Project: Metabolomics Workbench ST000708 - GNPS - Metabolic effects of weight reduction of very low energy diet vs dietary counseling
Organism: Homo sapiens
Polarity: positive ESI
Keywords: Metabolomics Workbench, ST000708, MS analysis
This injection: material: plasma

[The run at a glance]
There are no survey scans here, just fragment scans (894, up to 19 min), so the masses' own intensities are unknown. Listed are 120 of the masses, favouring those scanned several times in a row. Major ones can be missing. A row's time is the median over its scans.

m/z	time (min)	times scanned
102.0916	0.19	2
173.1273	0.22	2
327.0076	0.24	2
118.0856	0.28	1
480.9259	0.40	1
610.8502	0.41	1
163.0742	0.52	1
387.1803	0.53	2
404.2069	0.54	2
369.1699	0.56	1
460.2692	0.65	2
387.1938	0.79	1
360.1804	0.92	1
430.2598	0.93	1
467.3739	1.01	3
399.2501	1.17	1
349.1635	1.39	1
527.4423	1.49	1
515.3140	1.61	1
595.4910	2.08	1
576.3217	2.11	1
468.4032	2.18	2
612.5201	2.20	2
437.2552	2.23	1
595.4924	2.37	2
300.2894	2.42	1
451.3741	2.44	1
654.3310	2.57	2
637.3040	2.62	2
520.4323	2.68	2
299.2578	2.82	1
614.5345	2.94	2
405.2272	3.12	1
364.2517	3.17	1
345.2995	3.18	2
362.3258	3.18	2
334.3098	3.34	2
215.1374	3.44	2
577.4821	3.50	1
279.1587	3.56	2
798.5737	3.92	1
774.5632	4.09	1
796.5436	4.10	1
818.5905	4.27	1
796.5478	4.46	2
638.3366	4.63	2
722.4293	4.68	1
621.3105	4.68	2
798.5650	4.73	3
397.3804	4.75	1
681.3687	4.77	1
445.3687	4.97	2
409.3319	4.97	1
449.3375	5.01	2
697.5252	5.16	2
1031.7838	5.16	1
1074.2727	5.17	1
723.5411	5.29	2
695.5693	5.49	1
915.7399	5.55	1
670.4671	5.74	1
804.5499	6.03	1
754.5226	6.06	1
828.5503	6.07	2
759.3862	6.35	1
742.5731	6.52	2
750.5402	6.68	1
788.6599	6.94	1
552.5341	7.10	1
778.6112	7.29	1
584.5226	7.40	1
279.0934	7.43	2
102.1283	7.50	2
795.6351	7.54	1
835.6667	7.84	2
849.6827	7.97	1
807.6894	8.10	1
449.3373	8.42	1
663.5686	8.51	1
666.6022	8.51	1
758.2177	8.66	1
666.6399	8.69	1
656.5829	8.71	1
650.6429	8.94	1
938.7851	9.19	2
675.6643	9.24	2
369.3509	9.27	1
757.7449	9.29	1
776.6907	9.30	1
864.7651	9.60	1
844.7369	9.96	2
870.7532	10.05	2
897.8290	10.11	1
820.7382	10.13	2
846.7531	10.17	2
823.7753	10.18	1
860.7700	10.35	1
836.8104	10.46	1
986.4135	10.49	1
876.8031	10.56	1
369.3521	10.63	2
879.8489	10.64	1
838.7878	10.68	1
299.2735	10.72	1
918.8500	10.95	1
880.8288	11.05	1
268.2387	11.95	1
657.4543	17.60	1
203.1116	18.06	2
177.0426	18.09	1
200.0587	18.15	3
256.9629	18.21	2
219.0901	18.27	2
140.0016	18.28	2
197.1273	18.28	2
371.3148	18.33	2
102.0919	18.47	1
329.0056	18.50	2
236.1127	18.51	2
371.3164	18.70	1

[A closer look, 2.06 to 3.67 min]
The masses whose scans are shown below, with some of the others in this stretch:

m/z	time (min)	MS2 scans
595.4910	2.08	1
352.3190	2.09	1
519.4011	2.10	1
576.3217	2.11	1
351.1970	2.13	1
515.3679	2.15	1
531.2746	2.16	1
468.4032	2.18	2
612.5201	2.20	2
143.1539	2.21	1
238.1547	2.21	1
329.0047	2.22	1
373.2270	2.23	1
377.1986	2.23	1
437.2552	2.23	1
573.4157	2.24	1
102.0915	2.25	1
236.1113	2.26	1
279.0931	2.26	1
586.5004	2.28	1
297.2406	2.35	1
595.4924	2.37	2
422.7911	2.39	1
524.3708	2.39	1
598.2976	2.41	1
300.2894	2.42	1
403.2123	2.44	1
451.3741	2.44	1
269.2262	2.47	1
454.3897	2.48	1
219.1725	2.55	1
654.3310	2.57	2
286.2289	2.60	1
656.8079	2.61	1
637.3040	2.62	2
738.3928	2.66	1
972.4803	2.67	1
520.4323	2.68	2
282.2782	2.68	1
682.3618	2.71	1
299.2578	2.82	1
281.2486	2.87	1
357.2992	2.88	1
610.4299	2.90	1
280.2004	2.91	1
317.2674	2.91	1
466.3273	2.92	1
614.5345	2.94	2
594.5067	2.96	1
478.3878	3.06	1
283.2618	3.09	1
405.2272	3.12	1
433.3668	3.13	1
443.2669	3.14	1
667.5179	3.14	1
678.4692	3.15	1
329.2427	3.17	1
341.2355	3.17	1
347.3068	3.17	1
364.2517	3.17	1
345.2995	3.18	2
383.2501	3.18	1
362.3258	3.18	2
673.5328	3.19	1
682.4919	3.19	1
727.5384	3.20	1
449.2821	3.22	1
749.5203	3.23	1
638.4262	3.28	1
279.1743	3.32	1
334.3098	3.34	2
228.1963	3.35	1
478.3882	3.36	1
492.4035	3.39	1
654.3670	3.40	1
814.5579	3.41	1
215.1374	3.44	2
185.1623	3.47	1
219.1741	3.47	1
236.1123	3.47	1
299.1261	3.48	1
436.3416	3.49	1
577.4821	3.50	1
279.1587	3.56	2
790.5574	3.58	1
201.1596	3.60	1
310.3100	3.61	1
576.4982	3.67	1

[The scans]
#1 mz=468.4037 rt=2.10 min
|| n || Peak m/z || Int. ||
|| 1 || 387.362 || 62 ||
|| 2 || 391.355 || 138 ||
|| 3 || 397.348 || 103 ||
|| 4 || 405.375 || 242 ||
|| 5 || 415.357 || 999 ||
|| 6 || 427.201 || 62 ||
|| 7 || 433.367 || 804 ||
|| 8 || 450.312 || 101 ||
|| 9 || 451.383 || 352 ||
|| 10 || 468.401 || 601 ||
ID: Best ion formula, uncertain: C28H54NO4+. This scan alone may not settle the call.
Peaks:
m/z 468.401 C28H54NO4+ precursor
m/z 433.367 C28H49O3+
m/z 415.357 C28H47O2+
m/z 405.375 C27H49O2+
m/z 397.348 C28H45O+
m/z 391.355 C26H47O2+
m/z 387.362 C27H47O+

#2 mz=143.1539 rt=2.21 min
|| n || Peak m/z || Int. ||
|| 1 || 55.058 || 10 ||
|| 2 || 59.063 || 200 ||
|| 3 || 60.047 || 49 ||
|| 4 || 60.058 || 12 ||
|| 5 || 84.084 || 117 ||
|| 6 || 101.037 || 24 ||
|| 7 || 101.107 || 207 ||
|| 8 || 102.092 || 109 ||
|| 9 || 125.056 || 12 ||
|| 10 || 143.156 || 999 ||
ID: Best ion formula, uncertain: C8H19N2+. This spectrum alone may not be enough to confirm it.

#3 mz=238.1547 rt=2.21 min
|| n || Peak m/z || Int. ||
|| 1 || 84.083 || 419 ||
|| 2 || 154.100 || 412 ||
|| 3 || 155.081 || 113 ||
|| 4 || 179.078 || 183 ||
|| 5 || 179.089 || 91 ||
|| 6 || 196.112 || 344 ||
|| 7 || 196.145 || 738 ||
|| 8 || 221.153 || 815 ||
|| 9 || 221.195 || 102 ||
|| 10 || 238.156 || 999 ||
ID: Mass differences fit C2H2O to 196.145.

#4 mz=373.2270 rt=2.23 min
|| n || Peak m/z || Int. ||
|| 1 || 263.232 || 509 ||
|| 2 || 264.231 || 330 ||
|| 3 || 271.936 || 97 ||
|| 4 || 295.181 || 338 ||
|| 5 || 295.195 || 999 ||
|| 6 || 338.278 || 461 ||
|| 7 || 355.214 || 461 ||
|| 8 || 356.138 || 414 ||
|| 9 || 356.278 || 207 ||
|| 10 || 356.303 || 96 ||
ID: Mass differences fit C6H6 to 295.181. Tentative formulas, best first: C17H33N4O3S+ 0.11.

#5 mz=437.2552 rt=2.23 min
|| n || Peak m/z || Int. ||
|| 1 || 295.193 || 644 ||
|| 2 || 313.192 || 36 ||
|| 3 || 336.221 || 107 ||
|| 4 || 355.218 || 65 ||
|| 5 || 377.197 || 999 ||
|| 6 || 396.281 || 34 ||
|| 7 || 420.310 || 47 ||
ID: Best ion formula, uncertain: C25H33N4O3+.
Peaks:
m/z 377.197 C22H25N4O2+
m/z 336.221 C22H28N2O+•
m/z 295.193 C18H23N4+

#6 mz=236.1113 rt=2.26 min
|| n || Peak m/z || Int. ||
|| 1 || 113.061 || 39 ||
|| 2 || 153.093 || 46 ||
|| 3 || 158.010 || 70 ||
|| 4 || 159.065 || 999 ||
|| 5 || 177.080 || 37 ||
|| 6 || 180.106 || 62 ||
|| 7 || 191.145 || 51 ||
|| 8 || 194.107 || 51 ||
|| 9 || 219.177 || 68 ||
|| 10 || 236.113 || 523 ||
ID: Likely triacetin, CC(=O)OCC(COC(C)=O)OC(C)=O or a close isomer (C9H14O6, [M+NH4]+).
Peaks:
m/z 236.113 C9H18NO6+ precursor
m/z 159.065 C7H11O4+
Ranked candidates for C9H14O6 [M+NH4]+:
triacetin, CC(=O)OCC(COC(C)=O)OC(C)=O (0.39)
something else (0.61)

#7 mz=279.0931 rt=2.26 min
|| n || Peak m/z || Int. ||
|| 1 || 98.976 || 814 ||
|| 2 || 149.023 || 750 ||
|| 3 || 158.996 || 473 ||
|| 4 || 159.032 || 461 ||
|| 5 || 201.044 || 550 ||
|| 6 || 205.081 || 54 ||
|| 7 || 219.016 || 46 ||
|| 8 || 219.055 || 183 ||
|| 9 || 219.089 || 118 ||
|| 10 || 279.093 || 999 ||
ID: The ion is C18H16OP+. Some main peaks are unassigned, so the spectrum may be mixed.

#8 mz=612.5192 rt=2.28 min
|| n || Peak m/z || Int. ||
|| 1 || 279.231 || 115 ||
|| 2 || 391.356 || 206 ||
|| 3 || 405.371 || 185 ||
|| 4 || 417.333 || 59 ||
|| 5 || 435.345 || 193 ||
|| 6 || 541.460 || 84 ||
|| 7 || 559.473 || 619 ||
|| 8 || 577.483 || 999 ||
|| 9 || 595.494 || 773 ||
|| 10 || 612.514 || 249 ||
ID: Ion C36H70NO6+, likely [M+NH4]+ of C36H66O6; structure open.
Peaks:
m/z 612.514 C36H70NO6+ precursor
m/z 595.494 C36H67O6+
m/z 577.483 C36H65O5+
m/z 559.473 C36H63O4+
m/z 541.460 C36H61O3+
m/z 405.371 C27H49O2+
m/z 391.356 C26H47O2+
m/z 279.231 C18H31O2+

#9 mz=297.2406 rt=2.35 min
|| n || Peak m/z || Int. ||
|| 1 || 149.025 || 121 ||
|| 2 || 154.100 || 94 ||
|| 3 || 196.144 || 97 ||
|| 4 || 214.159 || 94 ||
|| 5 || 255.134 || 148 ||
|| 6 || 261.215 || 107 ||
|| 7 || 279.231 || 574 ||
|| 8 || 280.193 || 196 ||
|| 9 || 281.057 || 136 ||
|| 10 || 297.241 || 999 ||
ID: Best ion formula, uncertain: C18H33O3+.

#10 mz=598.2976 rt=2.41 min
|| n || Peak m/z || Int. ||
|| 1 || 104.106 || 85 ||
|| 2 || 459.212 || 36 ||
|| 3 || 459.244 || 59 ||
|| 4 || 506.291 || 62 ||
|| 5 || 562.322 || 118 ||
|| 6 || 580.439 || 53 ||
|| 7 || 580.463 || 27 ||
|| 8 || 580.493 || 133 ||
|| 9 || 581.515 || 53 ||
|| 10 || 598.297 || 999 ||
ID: Mass differences fit HCl to 562.322. Small ions: 104.106 C5H14NO+. Possible markers: 104.106 (choline).

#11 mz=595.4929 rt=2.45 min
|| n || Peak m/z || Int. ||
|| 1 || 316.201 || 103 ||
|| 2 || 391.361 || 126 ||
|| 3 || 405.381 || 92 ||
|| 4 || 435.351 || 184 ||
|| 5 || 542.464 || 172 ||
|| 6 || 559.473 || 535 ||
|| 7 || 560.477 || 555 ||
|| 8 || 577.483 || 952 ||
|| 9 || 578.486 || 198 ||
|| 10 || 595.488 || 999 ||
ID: Ion C36H67O6+, likely [M+H]+ of C36H66O6; structure open.
Peaks:
m/z 595.488 C36H67O6+ precursor
m/z 577.483 C36H65O5+
m/z 560.477 C36H64O4+•
m/z 559.473 C36H63O4+

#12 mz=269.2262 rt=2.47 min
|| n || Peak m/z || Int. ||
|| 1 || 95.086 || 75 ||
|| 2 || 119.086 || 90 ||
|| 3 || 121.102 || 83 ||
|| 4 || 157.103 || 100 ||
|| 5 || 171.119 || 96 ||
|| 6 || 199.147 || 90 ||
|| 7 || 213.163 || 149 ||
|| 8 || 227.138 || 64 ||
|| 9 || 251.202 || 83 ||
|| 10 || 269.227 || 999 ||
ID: Mass differences fit C4H8 to 213.163. Small ions: 121.102 C9H13+, 119.086 C9H11+, 95.086 C7H11+.

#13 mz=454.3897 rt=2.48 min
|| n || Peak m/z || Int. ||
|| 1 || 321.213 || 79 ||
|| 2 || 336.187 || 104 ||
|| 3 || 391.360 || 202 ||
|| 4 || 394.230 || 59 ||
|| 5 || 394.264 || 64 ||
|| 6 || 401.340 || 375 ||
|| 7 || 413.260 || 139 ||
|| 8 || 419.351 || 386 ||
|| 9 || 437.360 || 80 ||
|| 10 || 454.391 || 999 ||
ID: Best ion formula, uncertain: C27H52NO4+.
Peaks:
m/z 454.391 C27H52NO4+ precursor
m/z 437.360 C27H49O4+
m/z 419.351 C27H47O3+
m/z 401.340 C27H45O2+
m/z 391.360 C26H47O2+

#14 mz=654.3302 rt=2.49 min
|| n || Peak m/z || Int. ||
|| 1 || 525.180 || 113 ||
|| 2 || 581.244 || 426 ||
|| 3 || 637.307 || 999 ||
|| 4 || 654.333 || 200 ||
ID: Best ion formula, uncertain: C33H54NO8P2+.
Peaks:
m/z 654.333 C33H54NO8P2+ precursor
m/z 637.307 C33H51O8P2+
m/z 581.244 C29H43O8P2+
m/z 525.180 C25H35O8P2+
Ranked candidates for C33H50O8P2 [M+NH4]+:
CC(C)(C)c1ccc(OP2(=O)OCC3(CO2)COP(=O)(Oc2ccc(C(C)(C)C)cc2C(C)(C)C)OC3)c(C(C)(C)C)c1 (0.38)
something else (0.62)

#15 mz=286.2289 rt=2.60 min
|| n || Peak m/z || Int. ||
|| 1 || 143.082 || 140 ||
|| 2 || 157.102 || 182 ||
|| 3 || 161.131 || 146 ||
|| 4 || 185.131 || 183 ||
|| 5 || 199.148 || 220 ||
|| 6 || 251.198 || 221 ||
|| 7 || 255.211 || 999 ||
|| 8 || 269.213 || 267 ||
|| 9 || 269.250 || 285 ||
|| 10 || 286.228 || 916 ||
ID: Small ions: 157.102 C12H13+.

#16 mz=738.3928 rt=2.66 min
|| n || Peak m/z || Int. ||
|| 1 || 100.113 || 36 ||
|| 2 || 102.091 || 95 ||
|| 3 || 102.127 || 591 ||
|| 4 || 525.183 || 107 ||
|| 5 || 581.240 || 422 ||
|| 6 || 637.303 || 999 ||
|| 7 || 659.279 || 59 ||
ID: Small ions: 102.127 C6H16N+. Tentative formulas, best first: C34H60NO16+ 0.11.

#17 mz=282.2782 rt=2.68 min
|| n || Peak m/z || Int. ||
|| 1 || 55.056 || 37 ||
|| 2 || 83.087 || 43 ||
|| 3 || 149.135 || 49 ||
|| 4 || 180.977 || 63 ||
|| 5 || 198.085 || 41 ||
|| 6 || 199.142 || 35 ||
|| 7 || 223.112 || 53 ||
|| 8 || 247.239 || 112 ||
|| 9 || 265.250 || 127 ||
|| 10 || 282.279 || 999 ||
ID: The ion is C18H36NO+.

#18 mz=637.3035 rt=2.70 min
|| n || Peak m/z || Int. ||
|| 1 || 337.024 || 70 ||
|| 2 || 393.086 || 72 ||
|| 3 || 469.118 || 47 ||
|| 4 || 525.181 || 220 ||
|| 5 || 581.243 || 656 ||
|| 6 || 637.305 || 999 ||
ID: Best ion formula, uncertain: C33H51O8P2+. This ion alone may not settle the call.
Peaks:
m/z 637.305 C33H51O8P2+ precursor
m/z 581.243 C29H43O8P2+
m/z 525.181 C25H35O8P2+
m/z 469.118 C21H27O8P2+
m/z 393.086 C15H23O8P2+

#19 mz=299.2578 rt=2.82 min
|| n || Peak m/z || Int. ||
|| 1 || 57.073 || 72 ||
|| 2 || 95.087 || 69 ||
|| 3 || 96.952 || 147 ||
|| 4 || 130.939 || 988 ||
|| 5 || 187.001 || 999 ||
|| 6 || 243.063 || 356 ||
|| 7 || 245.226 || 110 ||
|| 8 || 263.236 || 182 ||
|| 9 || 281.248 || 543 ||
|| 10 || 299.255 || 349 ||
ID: Best ion formula, uncertain: C18H35O3+. This scan alone may not settle the call. Some main peaks are unassigned, so the spectrum may be mixed.

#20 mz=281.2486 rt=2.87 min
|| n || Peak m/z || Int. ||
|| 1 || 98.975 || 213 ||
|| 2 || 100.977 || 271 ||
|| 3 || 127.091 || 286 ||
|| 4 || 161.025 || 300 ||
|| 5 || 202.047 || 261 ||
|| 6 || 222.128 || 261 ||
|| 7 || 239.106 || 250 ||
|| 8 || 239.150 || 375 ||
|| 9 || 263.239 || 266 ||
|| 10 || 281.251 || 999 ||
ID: Mass differences fit H2O to 263.239.

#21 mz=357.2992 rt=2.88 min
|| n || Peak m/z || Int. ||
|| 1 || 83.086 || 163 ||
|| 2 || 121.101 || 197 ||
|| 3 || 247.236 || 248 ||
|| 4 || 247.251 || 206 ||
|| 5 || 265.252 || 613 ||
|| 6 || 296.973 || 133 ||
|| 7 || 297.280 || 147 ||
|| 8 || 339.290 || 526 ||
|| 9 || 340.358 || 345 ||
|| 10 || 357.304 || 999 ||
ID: Mass differences fit H2O to 339.290, C2H4O2 to 297.280. Small ions: 121.101 C9H13+, 83.086 C6H11+.

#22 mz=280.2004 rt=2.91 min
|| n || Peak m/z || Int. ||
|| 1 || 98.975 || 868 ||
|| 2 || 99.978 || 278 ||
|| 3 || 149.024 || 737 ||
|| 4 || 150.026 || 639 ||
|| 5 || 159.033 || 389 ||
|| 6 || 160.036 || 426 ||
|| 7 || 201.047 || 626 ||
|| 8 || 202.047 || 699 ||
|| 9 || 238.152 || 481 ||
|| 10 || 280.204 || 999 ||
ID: Mass differences fit C3H6 to 238.152.

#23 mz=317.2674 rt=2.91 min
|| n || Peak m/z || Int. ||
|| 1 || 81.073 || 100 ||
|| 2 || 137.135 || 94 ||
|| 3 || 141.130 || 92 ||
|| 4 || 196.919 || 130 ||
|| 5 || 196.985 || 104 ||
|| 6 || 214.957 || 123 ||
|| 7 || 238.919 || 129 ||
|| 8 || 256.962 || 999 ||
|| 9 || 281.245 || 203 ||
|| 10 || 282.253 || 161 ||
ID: Best ion formula, uncertain: C18H37O4+. Some main peaks are unassigned, so the spectrum may be mixed.

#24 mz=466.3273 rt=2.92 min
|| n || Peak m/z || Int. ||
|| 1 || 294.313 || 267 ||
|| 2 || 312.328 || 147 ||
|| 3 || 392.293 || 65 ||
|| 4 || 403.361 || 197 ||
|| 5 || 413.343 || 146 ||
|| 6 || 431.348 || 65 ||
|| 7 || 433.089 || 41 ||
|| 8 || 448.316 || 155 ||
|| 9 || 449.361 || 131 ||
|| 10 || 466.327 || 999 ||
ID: Ion C23H49NO6P+, likely [M+H]+ of C23H48NO6P; structure open. Likely class: Glycerophospholipids. This scan alone may not settle the call.
Peaks:
m/z 466.327 C23H49NO6P+ precursor
m/z 448.316 C23H47NO5P+
m/z 392.293 C20H43NO4P+
m/z 312.328 C20H42NO+
m/z 294.313 C20H40N+
Ranked candidates for C23H48NO6P [M+H]+:
CCCCCCCCC=CCCCCCCCCNCCOP(=O)(O)OCC(O)CO (in silico) (0.10)
CCCCCCCCC=CCCCCCCCCC(CN)OP(=O)(O)OCC(O)CO (0.05)
something else (0.85)

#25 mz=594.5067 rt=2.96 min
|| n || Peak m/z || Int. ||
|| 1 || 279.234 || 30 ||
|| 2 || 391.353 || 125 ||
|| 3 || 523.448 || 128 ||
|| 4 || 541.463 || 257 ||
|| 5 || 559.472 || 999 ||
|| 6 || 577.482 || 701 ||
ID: Ion C36H68NO5+, likely [M+NH4]+ of C36H64O5; structure open.
Peaks:
m/z 577.482 C36H65O5+
m/z 559.472 C36H63O4+
m/z 541.463 C36H61O3+
m/z 523.448 C36H59O2+

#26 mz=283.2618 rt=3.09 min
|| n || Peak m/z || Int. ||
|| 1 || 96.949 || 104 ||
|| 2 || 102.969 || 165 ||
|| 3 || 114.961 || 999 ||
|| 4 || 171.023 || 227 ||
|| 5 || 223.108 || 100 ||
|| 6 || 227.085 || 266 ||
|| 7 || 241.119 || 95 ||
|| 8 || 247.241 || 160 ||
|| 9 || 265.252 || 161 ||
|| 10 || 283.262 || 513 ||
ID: The ion is C18H35O2+. Some main peaks are unassigned, so the spectrum may be mixed.

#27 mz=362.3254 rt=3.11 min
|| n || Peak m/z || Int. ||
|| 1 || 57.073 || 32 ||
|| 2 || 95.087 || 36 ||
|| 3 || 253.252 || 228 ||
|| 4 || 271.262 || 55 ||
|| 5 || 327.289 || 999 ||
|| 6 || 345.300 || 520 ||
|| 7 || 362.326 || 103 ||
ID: Probably MG 17:0, C20H40O4, as [M+NH4]+.
Peaks:
m/z 362.326 C20H44NO4+ precursor
m/z 345.300 C20H41O4+
m/z 327.289 C20H39O3+
m/z 271.262 C17H35O2+
m/z 253.252 C17H33O+

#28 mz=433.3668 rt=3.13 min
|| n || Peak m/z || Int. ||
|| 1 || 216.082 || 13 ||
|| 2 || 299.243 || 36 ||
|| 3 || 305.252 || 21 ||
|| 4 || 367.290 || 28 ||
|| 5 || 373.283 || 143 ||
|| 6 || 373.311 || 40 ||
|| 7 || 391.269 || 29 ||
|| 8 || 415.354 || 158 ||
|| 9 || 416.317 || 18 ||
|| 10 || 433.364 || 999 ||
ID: Best ion formula, uncertain: C28H49O3+. This scan alone may not settle the call.

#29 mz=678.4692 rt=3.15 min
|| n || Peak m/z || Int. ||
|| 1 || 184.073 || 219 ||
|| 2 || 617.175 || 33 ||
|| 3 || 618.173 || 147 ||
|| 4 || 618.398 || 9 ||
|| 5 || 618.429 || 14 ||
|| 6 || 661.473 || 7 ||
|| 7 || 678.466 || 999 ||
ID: Ion C35H69NO9P+, likely [M+H]+ of C35H68NO9P; structure open. Likely class: Glycerophospholipids.
Peaks:
m/z 678.466 C35H69NO9P+ precursor
m/z 184.073 C5H15NO4P+

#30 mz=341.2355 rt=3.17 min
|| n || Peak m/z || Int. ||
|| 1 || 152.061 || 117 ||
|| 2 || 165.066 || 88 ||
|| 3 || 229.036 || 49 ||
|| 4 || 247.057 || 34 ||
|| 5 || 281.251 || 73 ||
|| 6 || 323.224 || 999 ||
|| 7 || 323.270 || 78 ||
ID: Likely calcium adduct ion: CaC18H37O3+.

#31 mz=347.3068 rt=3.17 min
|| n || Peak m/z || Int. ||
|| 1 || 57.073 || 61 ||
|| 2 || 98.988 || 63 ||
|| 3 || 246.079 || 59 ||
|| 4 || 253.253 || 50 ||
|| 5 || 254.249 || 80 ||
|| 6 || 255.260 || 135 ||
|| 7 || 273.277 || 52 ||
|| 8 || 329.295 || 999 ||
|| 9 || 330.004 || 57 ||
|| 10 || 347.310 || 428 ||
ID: Best ion formula, uncertain: C20H44O2P+. This scan alone may not settle the call.
Ranked candidates for C20H43O2P [M+H]+:
didecylphosphinic acid, CCCCCCCCCCP(=O)(O)CCCCCCCCCC (0.24)
8-dihexylphosphoryloctan-1-ol, CCCCCCP(=O)(CCCCCC)CCCCCCCCO (0.03)
something else (0.73)

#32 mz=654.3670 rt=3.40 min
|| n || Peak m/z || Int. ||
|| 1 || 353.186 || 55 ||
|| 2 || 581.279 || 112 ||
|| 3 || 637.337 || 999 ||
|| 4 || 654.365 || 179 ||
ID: Tentative formulas, best first: C34H56NO9S+ 0.14; C43H51ClF2N+ 0.09.

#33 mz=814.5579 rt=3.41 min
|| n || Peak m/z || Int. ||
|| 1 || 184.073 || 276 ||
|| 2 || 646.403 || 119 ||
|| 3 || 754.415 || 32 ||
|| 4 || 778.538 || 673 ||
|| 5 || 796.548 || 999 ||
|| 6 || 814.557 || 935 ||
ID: Best ion formula, uncertain: C44H81NO10P+. Likely class: Glycerophospholipids.
Peaks:
m/z 814.557 C44H81NO10P+ precursor
m/z 796.548 C44H79NO9P+
m/z 778.538 C44H77NO8P+
m/z 646.403 C33H61NO9P+
m/z 184.073 C5H15NO4P+

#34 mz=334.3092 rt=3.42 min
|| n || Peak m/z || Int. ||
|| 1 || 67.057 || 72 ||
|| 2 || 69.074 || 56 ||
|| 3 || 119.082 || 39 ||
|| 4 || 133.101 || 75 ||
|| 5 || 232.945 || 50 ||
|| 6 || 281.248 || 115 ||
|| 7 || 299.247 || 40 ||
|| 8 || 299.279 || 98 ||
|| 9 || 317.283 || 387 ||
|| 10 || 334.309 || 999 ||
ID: Best ion formula, uncertain: C22H40NO+.

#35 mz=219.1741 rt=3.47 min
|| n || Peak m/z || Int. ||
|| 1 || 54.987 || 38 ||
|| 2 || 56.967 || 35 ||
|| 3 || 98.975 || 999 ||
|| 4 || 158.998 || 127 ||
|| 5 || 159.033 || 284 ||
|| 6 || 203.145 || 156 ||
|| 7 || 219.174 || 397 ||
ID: Best ion formula, uncertain: C15H23O+. This spectrum alone may not be enough to confirm it. Some main peaks are unassigned, so the spectrum may be mixed.

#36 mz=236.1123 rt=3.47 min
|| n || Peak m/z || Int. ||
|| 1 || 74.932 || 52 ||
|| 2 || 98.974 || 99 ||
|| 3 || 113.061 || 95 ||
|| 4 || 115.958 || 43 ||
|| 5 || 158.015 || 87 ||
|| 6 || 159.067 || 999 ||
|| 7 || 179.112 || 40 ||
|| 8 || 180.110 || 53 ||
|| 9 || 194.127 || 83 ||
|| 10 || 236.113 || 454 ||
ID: The ion is C9H18NO6+. This scan alone may not settle the call.

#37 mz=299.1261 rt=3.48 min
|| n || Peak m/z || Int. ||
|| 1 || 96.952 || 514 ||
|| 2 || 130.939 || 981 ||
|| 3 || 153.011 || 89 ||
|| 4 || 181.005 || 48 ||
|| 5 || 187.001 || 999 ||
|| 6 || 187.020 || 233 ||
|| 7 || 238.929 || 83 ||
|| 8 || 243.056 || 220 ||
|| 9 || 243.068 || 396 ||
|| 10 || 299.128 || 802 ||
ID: Ion C12H28O2PS2+, likely [M+H]+ of C12H27O2PS2; structure open. This scan alone may not settle the call.
Peaks:
m/z 299.128 C12H28O2PS2+ precursor
m/z 187.001 C4H12O2PS2+
m/z 130.939 H4O2PS2+

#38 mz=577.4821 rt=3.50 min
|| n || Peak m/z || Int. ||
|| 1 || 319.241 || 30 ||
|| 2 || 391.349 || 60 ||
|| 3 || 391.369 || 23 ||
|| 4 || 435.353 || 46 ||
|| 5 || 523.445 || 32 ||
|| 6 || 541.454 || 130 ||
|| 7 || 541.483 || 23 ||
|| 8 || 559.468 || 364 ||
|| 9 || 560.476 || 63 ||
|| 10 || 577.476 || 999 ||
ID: Tentative formulas, best first: C31H65N2O7+ 0.27.

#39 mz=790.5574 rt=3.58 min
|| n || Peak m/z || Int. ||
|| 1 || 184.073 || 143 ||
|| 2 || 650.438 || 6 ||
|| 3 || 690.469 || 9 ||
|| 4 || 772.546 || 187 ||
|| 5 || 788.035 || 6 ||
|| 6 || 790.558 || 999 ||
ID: Best ion formula, uncertain: C42H81NO10P+. Likely class: Glycerophospholipids.
Peaks:
m/z 790.558 C42H81NO10P+ precursor
m/z 772.546 C42H79NO9P+
m/z 690.469 C36H69NO9P+
m/z 184.073 C5H15NO4P+

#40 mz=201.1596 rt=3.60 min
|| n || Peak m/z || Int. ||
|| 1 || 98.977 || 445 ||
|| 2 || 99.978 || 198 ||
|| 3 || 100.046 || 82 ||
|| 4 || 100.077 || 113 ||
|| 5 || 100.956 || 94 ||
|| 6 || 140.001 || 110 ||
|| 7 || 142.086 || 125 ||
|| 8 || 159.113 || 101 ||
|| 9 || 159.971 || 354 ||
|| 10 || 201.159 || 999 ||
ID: Best ion formula, uncertain: C10H21N2O2+. This spectrum alone may not be enough to confirm it.

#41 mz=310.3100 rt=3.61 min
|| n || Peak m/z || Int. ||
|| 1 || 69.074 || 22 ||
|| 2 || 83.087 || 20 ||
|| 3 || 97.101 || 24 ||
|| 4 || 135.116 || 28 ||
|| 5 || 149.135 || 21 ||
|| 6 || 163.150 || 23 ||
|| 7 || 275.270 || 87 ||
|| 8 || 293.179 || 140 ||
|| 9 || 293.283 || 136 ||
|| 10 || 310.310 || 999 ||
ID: The ion is C20H40NO+. This scan alone may not settle the call.

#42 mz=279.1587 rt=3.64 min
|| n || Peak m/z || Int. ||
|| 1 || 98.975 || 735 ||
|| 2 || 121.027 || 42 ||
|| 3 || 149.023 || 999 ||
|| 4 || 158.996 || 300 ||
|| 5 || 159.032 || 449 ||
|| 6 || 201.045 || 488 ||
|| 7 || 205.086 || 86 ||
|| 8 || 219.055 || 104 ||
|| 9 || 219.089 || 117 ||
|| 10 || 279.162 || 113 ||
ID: Likely calcium adduct ion: CaC10H27N2O4+.

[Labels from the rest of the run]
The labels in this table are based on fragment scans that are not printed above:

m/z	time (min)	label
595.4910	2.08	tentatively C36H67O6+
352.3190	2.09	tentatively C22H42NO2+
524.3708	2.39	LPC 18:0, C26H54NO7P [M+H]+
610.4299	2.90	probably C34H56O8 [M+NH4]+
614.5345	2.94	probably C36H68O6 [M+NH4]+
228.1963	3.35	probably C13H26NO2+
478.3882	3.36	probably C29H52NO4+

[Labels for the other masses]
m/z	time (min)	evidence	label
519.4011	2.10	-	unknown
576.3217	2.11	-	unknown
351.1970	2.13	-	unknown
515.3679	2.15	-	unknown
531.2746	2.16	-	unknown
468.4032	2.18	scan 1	tentatively C28H54NO4+
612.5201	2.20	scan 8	probably C36H66O6 [M+NH4]+
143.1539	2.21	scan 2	tentatively C8H19N2+
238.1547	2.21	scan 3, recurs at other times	unknown (perhaps background, or a peak's tail)
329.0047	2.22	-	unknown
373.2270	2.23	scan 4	unknown
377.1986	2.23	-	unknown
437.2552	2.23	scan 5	tentatively C25H33N4O3+
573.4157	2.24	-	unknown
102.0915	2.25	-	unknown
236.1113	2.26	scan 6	likely triacetin or an isomer, C9H14O6 [M+NH4]+
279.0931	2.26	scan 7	probably C18H16OP+ (the spectrum may be mixed)
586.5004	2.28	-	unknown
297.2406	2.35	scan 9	tentatively C18H33O3+
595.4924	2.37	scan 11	probably C36H66O6 [M+H]+
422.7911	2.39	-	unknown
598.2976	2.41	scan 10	unknown
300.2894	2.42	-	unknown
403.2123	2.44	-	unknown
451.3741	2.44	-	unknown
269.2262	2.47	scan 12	unknown
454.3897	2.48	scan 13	tentatively C27H52NO4+
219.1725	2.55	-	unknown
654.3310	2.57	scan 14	tentatively C33H54NO8P2+
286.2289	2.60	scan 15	unknown
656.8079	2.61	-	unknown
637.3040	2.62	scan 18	tentatively C33H51O8P2+
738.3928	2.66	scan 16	unknown
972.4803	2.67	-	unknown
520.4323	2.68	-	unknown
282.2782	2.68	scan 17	probably C18H36NO+
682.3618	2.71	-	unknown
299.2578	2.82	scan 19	tentatively C18H35O3+ (the spectrum may be mixed)
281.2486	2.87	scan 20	unknown
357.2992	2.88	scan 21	unknown
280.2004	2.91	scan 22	unknown
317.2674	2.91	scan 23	tentatively C18H37O4+ (the spectrum may be mixed)
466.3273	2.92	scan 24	probably C23H48NO6P [M+H]+
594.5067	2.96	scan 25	probably C36H64O5 [M+NH4]+
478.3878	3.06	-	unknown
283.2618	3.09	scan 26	probably C18H35O2+ (the spectrum may be mixed)
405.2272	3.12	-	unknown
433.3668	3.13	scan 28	tentatively C28H49O3+
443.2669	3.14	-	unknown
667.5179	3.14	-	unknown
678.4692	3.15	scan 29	probably C35H68NO9P [M+H]+
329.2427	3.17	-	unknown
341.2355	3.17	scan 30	probably a calcium adduct ion
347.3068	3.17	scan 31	tentatively C20H44O2P+
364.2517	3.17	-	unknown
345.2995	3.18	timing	probably [M+H]+ of the molecule that gives 362.3258 (likely MG 17:0)
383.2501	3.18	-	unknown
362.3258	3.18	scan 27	likely MG 17:0, C20H40O4 [M+NH4]+
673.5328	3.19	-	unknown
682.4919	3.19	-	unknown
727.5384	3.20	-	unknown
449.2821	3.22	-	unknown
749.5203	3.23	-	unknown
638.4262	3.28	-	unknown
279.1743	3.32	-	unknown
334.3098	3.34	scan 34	tentatively C22H40NO+
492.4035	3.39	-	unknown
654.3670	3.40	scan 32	unknown
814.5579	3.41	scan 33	tentatively C44H81NO10P+
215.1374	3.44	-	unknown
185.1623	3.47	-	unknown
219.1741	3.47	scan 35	tentatively C15H23O+ (the spectrum may be mixed)
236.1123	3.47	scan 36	probably C9H18NO6+
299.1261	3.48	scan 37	probably C12H27O2PS2 [M+H]+
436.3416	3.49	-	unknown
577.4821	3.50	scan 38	unknown
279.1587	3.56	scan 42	probably a calcium adduct ion
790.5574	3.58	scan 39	tentatively C42H81NO10P+
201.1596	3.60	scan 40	tentatively C10H21N2O2+
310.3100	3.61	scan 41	probably C20H40NO+
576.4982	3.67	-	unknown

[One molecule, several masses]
- At 3.18 min, 2 masses probably come from one molecule, likely MG 17:0 (C20H40O4): 362.3258 [M+NH4]+ and 345.2995 [M+H]+.